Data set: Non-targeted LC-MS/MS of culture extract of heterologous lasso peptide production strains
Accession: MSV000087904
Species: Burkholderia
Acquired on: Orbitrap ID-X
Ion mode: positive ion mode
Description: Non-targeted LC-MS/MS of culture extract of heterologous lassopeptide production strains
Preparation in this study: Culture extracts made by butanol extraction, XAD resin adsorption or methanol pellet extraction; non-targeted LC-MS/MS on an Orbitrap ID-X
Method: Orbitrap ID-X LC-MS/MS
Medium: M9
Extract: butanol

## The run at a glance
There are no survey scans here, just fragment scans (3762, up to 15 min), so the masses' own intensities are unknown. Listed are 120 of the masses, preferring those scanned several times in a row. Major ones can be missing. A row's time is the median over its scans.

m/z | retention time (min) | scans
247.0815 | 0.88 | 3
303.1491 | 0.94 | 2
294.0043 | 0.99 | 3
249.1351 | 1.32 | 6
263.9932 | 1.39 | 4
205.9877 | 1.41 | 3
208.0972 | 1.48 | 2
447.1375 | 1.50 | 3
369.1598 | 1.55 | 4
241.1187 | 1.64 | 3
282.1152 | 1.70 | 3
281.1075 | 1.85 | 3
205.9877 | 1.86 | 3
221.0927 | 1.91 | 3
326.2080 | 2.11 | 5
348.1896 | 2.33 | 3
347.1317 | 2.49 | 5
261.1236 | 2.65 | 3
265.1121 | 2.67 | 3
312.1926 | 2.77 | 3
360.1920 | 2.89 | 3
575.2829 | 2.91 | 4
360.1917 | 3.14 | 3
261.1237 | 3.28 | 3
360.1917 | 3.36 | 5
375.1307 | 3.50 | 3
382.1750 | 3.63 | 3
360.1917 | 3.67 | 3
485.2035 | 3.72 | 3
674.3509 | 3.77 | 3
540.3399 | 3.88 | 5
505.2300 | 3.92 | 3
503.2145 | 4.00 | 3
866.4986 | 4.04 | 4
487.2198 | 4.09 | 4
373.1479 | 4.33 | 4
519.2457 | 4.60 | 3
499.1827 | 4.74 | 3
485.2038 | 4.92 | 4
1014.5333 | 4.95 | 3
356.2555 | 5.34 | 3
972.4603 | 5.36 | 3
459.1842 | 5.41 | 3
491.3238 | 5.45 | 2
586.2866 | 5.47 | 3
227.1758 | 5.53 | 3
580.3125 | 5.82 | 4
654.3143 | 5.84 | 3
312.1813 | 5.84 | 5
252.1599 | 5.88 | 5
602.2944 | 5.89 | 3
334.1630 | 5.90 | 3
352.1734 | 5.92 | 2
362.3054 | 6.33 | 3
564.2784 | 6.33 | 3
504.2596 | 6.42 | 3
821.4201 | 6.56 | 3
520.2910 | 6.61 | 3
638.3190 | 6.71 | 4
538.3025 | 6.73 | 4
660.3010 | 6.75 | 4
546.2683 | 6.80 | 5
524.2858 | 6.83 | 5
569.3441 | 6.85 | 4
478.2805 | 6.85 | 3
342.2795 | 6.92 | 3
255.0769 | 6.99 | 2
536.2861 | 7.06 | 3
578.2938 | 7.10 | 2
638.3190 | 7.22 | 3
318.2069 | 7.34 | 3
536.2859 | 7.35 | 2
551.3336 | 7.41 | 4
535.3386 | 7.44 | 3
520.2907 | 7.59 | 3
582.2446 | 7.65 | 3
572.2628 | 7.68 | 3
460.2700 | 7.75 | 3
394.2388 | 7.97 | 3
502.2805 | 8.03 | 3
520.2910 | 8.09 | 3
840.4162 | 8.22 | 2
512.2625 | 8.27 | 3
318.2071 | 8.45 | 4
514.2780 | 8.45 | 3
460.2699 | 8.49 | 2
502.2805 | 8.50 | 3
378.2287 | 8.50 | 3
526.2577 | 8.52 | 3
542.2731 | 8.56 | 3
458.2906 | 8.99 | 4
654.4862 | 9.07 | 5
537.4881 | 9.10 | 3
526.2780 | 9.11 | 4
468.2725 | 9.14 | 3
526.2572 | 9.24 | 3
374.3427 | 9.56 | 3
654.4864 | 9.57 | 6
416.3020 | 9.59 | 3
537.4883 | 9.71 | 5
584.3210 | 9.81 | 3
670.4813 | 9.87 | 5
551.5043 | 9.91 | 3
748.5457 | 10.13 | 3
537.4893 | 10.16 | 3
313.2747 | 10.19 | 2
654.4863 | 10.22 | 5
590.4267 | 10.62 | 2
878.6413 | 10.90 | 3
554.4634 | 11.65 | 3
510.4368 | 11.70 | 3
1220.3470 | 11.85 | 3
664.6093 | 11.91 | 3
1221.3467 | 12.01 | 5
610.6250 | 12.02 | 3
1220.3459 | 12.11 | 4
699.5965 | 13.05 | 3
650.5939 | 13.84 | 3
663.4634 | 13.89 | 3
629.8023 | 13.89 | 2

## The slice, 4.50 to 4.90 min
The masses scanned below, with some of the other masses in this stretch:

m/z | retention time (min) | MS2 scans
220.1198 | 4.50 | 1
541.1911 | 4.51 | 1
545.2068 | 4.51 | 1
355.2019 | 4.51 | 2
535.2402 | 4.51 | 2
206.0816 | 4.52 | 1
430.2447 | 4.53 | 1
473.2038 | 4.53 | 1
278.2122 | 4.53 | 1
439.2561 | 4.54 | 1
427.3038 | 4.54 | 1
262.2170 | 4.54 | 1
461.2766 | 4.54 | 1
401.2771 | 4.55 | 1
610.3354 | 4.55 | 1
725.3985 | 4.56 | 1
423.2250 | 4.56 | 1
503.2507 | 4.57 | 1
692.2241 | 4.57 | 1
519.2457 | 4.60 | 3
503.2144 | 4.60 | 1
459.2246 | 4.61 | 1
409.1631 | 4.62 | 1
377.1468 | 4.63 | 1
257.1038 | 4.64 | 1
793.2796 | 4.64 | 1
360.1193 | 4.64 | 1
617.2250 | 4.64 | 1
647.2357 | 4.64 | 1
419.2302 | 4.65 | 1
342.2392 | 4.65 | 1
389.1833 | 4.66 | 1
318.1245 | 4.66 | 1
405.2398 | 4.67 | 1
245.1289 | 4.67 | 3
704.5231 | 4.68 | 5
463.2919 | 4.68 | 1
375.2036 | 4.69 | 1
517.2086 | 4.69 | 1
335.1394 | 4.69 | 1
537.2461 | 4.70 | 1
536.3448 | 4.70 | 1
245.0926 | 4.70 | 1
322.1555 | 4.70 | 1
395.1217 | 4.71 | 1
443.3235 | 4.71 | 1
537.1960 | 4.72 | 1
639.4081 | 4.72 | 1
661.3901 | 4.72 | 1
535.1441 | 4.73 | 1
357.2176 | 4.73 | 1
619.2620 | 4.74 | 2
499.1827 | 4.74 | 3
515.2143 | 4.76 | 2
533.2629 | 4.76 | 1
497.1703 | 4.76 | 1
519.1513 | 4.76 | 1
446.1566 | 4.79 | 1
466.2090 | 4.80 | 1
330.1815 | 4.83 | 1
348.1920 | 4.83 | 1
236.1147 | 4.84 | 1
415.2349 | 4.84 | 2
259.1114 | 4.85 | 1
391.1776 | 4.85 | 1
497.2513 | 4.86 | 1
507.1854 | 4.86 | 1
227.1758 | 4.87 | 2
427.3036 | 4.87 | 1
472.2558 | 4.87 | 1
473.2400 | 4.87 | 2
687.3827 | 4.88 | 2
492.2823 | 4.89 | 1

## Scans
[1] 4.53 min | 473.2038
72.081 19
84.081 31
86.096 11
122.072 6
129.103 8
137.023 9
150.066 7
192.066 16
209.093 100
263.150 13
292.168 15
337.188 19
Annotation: Low-mass fragments fit 129.103 C6H13N2O+, 86.096 C5H12N+, 84.081 C5H10N+, 72.081 C4H10N+. Often a marker: 84.081 (lysine or pipecolate immonium); isomers are possible.

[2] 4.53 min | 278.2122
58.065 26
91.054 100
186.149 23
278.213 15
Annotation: C17H28NO2+; most likely C17H28NO2 as [M]+. No structure assigned. Estimated probability 0.91.
Candidates for C17H28NO2 [M]+, with the chance of each:
0.24 C[N+](C)(CCCCCCCC(=O)O)Cc1ccccc1 (in silico)
0.76 not listed

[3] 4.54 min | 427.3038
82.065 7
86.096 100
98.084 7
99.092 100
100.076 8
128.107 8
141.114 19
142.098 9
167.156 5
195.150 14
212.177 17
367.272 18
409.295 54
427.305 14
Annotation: leupeptin, C20H38N6O4, [M+H]+, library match (level 2). SMILES C(CCC(C=O)NC(=O)C(CC(C)C)NC(=O)C(CC(C)C)NC(C)=O)N=C(N)N Stereochemistry is not determined.

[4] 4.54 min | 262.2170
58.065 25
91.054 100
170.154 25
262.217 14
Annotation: Ion formula C17H28NO+; adduct and structure open. Estimated probability 0.97.

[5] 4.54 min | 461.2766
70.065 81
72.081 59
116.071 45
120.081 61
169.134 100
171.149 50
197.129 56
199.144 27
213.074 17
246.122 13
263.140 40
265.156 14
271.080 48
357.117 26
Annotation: C24H37N4O5+; most likely C24H36N4O5 as [M+H]+. No structure assigned. Estimated probability 0.99.

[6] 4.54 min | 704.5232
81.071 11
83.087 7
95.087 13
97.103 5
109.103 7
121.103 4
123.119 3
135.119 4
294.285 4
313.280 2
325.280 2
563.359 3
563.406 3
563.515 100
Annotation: Ion formula C38H75NO8P+; adduct and structure open. Estimated probability 0.91. Class: Glycerophospholipids.

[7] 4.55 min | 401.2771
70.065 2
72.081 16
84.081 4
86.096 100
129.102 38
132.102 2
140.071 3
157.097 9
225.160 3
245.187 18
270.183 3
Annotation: Fragments: 129.102 C6H13N2O+, 86.096 C5H12N+. C19H37N4O5+; most likely C19H36N4O5 as [M+H]+. No structure assigned. Estimated probability 0.96. Class: Polypeptides.
Candidates for C19H36N4O5 [M+H]+, with the chance of each:
0.09 CC(C)CC(NC(=O)C(CC(C)C)NC(=O)C(NC(=O)CN)C(C)C)C(=O)O (in silico)
0.03 CCC(C)C(NC(=O)C(NC(=O)CN)C(C)C)C(=O)NC(CC(C)C)C(=O)O (in silico)
0.88 not listed

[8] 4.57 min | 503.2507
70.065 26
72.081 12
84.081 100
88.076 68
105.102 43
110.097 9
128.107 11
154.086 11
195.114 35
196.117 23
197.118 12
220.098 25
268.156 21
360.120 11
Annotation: Ion formula probably C25H35N4O7+. A better scan would help confirm this. Estimated probability 0.62.
Candidates for C25H34N4O7 [M+H]+, with the chance of each:
0.07 NCCCCCNC(=O)C(CCCCNC(=O)c1cccc(O)c1O)NC(=O)c1cccc(O)c1O (in silico)
0.04 CNCCCCNC(=O)C(CCCCNC(=O)c1cccc(O)c1O)NC(=O)c1cccc(O)c1O (in silico)
0.89 not listed

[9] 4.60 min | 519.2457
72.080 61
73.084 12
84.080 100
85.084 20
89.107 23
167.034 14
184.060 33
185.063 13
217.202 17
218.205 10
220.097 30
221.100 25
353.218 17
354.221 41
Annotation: Low-mass fragments fit 89.107 C4H13N2+, 84.080 C5H10N+, 72.080 C4H10N+. Often a marker: 84.080 (lysine or pipecolate immonium); isomers are possible.

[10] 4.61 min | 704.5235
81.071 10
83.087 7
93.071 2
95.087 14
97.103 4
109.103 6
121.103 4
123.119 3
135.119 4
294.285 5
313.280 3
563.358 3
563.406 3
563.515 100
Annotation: Ion formula C38H75NO8P+; adduct and structure open. Estimated probability 0.91.

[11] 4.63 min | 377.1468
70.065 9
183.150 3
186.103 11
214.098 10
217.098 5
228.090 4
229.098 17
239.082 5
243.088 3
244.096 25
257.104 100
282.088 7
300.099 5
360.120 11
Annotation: Likely Riboflavin, Cc1cc2nc3c(=O)[nH]c(=O)nc-3n(CC(O)C(O)C(O)CO)c2cc1C (C17H20N4O6, [M+H]+). Estimated probability 0.81.
Candidates for C17H20N4O6 [M+H]+, with the chance of each:
0.81 Riboflavin, Cc1cc2nc3c(=O)[nH]c(=O)nc-3n(CC(O)C(O)C(O)CO)c2cc1C
0.19 not listed

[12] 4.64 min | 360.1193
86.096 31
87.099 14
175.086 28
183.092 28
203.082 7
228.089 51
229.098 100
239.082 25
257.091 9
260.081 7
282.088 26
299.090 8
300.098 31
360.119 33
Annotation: Elutes with scan 11, and together they fit one molecule, C17H20N4O6, as [M+H]+ there and [M+H-NH3]+ here. That would make the ion C17H18N3O6+.

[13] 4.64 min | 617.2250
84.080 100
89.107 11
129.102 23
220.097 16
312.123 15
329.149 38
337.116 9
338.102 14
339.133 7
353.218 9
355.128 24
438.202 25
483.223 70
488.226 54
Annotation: Low-mass fragments fit 129.102 C6H13N2O+, 89.107 C4H13N2+, 84.080 C5H10N+. Often a marker: 84.080 (lysine or pipecolate immonium); isomers are possible.

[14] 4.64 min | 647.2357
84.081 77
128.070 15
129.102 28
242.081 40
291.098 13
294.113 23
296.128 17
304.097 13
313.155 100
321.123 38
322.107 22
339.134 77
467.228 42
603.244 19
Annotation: Ranked ion formulas (unconfirmed): C33H35N4O10+, score 0.13. Neutral losses: CO2 to 603.244. Low-mass fragments fit 129.102 C6H13N2O+, 128.070 C6H10NO2+, 84.081 C5H10N+. Often a marker: 84.081 (lysine or pipecolate immonium); isomers are possible.

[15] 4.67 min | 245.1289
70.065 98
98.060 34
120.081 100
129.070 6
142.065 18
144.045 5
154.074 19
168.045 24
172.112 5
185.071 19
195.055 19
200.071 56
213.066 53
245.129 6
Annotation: [M+H]+ of C14H16N2O2; probably cyclo(L-Phe-D-Pro), O=C1NC(Cc2ccccc2)C(=O)N2CCCC12 or a near isomer. Estimated probability 0.77.

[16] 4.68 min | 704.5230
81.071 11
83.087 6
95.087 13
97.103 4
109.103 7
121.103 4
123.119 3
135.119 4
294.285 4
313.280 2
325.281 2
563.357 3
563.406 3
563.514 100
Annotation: Ion formula C38H75NO8P+; adduct and structure open. Estimated probability 0.91. Class: Glycerophospholipids.

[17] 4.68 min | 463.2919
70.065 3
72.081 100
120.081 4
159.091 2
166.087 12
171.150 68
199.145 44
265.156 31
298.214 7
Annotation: Fragments: 265.156 C14H21N2O3+, 199.145 C10H19N2O2+, 171.150 C9H19N2O+, 166.087 C9H12NO2+, 120.081 C8H10N+, 72.081 C4H10N+. C24H39N4O5+; most likely C24H38N4O5 as [M+H]+. No structure assigned. Estimated probability 0.91.
Candidates for C24H38N4O5 [M+H]+, with the chance of each:
0.13 CC(C)C(N)C(=O)NC(C(=O)NC(C(=O)NC(Cc1ccccc1)C(=O)O)C(C)C)C(C)C (in silico)
0.87 not listed

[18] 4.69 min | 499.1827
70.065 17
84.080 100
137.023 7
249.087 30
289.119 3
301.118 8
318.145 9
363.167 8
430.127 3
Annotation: Ranked ion formulas (unconfirmed): C24H27N4O8+, score 0.13. Low-mass fragments fit 84.080 C5H10N+, 70.065 C4H8N+. Often a marker: 84.080 (lysine or pipecolate immonium), 70.065 (proline immonium); isomers are possible.

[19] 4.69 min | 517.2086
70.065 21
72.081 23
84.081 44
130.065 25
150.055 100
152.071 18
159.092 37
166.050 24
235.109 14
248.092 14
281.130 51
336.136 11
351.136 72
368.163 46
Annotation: Low-mass fragments fit 159.092 C10H11N2+, 130.065 C9H8N+, 84.081 C5H10N+, 72.081 C4H10N+, 70.065 C4H8N+. Often a marker: 159.092 (tryptophan immonium), 130.065 (indole methylene), 84.081 (lysine or pipecolate immonium); isomers are possible.

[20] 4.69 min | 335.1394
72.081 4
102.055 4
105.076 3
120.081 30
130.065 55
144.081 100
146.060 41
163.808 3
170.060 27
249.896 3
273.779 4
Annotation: Ion formula C20H19N2O3+; adduct and structure open. Estimated probability 0.99.
Candidates for C20H20N2O4 [M+H-H2O]+, with the chance of each:
0.09 O=C(O)C(Cc1ccccc1)NC(Cc1c[nH]c2ccccc12)C(=O)O
0.06 O=C(NC(Cc1ccccc1)C(=O)O)C(O)Cc1c[nH]c2ccccc12 (in silico)
0.85 not listed

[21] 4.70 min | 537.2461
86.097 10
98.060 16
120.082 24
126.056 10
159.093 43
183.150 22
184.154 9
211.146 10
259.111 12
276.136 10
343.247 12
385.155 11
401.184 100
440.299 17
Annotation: Low-mass fragments fit 98.060 C5H8NO+, 86.097 C5H12N+.

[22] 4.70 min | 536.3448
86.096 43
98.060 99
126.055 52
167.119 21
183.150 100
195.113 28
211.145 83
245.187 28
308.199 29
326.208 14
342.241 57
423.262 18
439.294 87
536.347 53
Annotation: C27H46N5O6+; most likely C27H45N5O6 as [M+H]+. No structure assigned. A better scan would help confirm this. Estimated probability 0.70.

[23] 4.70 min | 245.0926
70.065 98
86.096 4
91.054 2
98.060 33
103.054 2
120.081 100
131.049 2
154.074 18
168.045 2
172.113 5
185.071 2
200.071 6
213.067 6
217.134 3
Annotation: Assigned product ions: 213.067 C12H9N2O2+, 200.071 C12H10NO2+, 120.081 C8H10N+, 98.060 C5H8NO+, 70.065 C4H8N+. Ion formula probably C13H13N2O3+. Estimated probability 0.73.

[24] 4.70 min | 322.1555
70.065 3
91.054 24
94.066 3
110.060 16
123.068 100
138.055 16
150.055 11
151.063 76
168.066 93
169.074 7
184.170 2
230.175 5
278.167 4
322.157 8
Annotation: C19H20N3O2+; most likely C19H19N3O2 as [M+H]+. No structure assigned. Estimated probability 0.73.

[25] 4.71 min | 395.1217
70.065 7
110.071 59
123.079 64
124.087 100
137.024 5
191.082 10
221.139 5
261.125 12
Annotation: Low-mass fragments fit 124.087 C6H10N3+, 110.071 C5H8N3+, 70.065 C4H8N+. Often a marker: 110.071 (histidine immonium); isomers are possible.

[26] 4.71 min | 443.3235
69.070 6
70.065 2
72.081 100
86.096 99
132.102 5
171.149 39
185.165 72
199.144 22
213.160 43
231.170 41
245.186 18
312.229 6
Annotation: Assigned product ions: 185.165 C10H21N2O+, 86.096 C5H12N+, 72.081 C4H10N+. C22H43N4O5+; most likely C22H42N4O5 as [M+H]+. No structure assigned. Estimated probability 0.98.
Candidates for C22H42N4O5 [M+H]+, with the chance of each:
0.11 CC(C)CC(NC(=O)C(NC(=O)C(CC(C)C)NC(=O)C(N)C(C)C)C(C)C)C(=O)O
0.89 not listed

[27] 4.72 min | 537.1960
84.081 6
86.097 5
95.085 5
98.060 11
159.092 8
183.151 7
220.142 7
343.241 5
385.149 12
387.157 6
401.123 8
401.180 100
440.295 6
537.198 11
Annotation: Low-mass fragments fit 159.092 C10H11N2+, 98.060 C5H8NO+, 95.085 C7H11+, 86.097 C5H12N+, 84.081 C5H10N+.

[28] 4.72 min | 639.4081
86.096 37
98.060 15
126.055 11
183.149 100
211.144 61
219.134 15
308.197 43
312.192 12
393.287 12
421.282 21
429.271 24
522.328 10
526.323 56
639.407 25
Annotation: C31H55N6O8+; most likely C31H54N6O8 as [M+H]+. No structure assigned. Estimated probability 1.00.

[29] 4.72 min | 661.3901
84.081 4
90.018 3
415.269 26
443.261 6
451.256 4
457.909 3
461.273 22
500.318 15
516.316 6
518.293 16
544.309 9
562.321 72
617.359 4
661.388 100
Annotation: Appears at about the same time as scan 28, and together they fit one molecule, C31H54N6O8, as [M+H]+ there and [M+Na]+ here. Going by this scan only: Ion formula probably C33H53N6O8+. A better scan would help confirm this.

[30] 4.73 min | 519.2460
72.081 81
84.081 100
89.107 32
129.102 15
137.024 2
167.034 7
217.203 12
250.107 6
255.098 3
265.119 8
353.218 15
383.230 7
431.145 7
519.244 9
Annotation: Ranked ion formulas (unconfirmed): C25H35N4O8+, score 0.25. Low-mass fragments fit 129.102 C6H13N2O+, 89.107 C4H13N2+, 84.081 C5H10N+, 72.081 C4H10N+. Often a marker: 84.081 (lysine or pipecolate immonium); isomers are possible.

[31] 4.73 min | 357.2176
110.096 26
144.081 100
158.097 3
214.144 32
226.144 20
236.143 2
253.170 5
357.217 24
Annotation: Tentatively CCC1CN2CCc3c([nH]c4ccccc34)C2CC1C(CO)C(=O)OC (C21H28N2O3, [M+H]+). Estimated probability 0.50.
Candidates for C21H28N2O3 [M+H]+, with the chance of each:
0.50 CCC1CN2CCc3c([nH]c4ccccc34)C2CC1C(CO)C(=O)OC
0.50 not listed

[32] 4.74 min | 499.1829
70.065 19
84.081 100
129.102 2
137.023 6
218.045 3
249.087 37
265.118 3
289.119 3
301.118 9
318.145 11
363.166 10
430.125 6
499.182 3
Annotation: Ranked ion formulas (unconfirmed): C24H27N4O8+, score 0.32. Low-mass fragments fit 84.081 C5H10N+, 70.065 C4H8N+. Often a marker: 84.081 (lysine or pipecolate immonium), 70.065 (proline immonium); isomers are possible.

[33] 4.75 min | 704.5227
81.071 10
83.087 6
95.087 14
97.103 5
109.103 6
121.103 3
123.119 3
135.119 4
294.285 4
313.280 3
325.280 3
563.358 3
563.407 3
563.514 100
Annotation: Ion formula C38H75NO8P+; adduct and structure open. Estimated probability 0.91. Class: Glycerophospholipids.

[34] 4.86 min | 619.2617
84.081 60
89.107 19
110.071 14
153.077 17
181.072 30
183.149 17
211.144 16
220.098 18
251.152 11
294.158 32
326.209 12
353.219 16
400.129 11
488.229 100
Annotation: Low-mass fragments fit 153.077 C6H9N4O+, 110.071 C5H8N3+, 89.107 C4H13N2+, 84.081 C5H10N+. Often a marker: 84.081 (lysine or pipecolate immonium); isomers are possible.

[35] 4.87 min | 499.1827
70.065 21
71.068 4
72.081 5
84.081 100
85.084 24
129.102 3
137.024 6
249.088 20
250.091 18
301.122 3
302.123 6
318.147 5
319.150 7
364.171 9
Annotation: Low-mass fragments fit 84.081 C5H10N+, 70.065 C4H8N+. Often a marker: 84.081 (lysine or pipecolate immonium), 70.065 (proline immonium); isomers are possible.

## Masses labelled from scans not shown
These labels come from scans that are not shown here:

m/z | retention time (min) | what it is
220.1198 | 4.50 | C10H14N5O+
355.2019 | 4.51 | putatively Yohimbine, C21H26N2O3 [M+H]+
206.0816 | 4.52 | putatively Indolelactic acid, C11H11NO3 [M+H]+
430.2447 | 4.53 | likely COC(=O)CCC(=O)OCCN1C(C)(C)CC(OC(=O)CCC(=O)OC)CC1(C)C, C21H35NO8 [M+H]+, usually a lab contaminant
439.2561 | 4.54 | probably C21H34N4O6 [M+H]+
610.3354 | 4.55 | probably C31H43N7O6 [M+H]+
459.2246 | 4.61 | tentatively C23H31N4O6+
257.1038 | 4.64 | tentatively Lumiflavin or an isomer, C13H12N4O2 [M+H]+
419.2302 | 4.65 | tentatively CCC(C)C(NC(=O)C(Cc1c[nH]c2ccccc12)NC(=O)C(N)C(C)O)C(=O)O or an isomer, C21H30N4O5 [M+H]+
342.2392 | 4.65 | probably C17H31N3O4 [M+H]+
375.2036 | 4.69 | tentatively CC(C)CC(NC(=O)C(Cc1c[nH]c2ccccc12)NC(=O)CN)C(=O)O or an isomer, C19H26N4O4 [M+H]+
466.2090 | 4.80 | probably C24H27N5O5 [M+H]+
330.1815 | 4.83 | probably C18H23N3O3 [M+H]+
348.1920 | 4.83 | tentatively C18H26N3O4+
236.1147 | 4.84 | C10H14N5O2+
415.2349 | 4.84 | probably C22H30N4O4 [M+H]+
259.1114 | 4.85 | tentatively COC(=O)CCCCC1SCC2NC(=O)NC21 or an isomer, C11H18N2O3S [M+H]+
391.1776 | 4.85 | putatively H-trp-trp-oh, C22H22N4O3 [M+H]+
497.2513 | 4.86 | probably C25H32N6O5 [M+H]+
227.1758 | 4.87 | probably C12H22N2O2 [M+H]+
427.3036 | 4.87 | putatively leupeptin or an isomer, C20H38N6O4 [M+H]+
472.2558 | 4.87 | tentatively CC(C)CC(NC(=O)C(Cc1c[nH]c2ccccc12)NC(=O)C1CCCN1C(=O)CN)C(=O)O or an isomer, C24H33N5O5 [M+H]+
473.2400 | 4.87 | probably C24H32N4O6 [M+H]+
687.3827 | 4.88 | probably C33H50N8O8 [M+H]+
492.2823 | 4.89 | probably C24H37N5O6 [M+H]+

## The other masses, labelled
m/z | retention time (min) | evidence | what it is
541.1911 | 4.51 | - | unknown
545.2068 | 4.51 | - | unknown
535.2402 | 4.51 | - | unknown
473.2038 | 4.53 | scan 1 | unknown
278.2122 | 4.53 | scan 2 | probably C17H28NO2 [M]+
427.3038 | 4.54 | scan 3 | putatively leupeptin or an isomer, C20H38N6O4 [M+H]+
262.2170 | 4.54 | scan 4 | C17H28NO+
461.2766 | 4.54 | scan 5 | probably C24H36N4O5 [M+H]+
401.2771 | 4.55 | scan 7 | probably C19H36N4O5 [M+H]+
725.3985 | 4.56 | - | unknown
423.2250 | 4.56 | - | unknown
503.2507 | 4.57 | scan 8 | tentatively C25H35N4O7+
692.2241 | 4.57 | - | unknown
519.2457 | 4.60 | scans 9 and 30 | unknown
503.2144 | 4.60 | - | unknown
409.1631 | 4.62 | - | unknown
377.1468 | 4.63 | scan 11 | likely Riboflavin, C17H20N4O6 [M+H]+
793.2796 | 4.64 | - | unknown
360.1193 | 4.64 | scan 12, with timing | probably [M+H-NH3]+ of the molecule that gives 377.1468 (likely Riboflavin)
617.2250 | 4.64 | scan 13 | unknown
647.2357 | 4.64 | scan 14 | unknown
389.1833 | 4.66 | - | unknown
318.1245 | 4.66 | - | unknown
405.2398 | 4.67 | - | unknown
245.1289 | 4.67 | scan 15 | likely cyclo(L-Phe-D-Pro) or an isomer, C14H16N2O2 [M+H]+
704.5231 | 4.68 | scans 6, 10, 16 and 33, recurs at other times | C38H75NO8P+ (perhaps background, or a peak's tail)
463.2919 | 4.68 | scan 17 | probably C24H38N4O5 [M+H]+
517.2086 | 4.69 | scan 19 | unknown
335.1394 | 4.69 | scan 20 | C20H19N2O3+
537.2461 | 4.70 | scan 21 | unknown
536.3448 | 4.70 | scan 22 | probably C27H45N5O6 [M+H]+
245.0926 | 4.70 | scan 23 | tentatively C13H13N2O3+
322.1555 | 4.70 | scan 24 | probably C19H19N3O2 [M+H]+
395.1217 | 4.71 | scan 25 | unknown
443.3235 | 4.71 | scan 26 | probably C22H42N4O5 [M+H]+
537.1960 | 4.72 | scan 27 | unknown
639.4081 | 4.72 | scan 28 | probably C31H54N6O8 [M+H]+
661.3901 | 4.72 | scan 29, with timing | tentatively C33H53N6O8+, though it may just be [M+Na]+ of the molecule that gives 639.4081 (C31H54N6O8)
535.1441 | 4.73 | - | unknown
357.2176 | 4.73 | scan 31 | tentatively CCC1CN2CCc3c([nH]c4ccccc34)C2CC1C(CO)C(=O)OC, C21H28N2O3 [M+H]+
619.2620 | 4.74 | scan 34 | unknown
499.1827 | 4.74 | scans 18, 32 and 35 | unknown
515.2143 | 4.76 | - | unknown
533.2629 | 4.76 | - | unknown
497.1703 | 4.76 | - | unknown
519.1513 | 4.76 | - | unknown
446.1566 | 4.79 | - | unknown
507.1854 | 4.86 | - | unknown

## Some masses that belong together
- At 4.63 min, 2 masses probably come from one molecule, likely Riboflavin (C17H20N4O6): 377.1468 [M+H]+ and 360.1193 [M+H-NH3]+.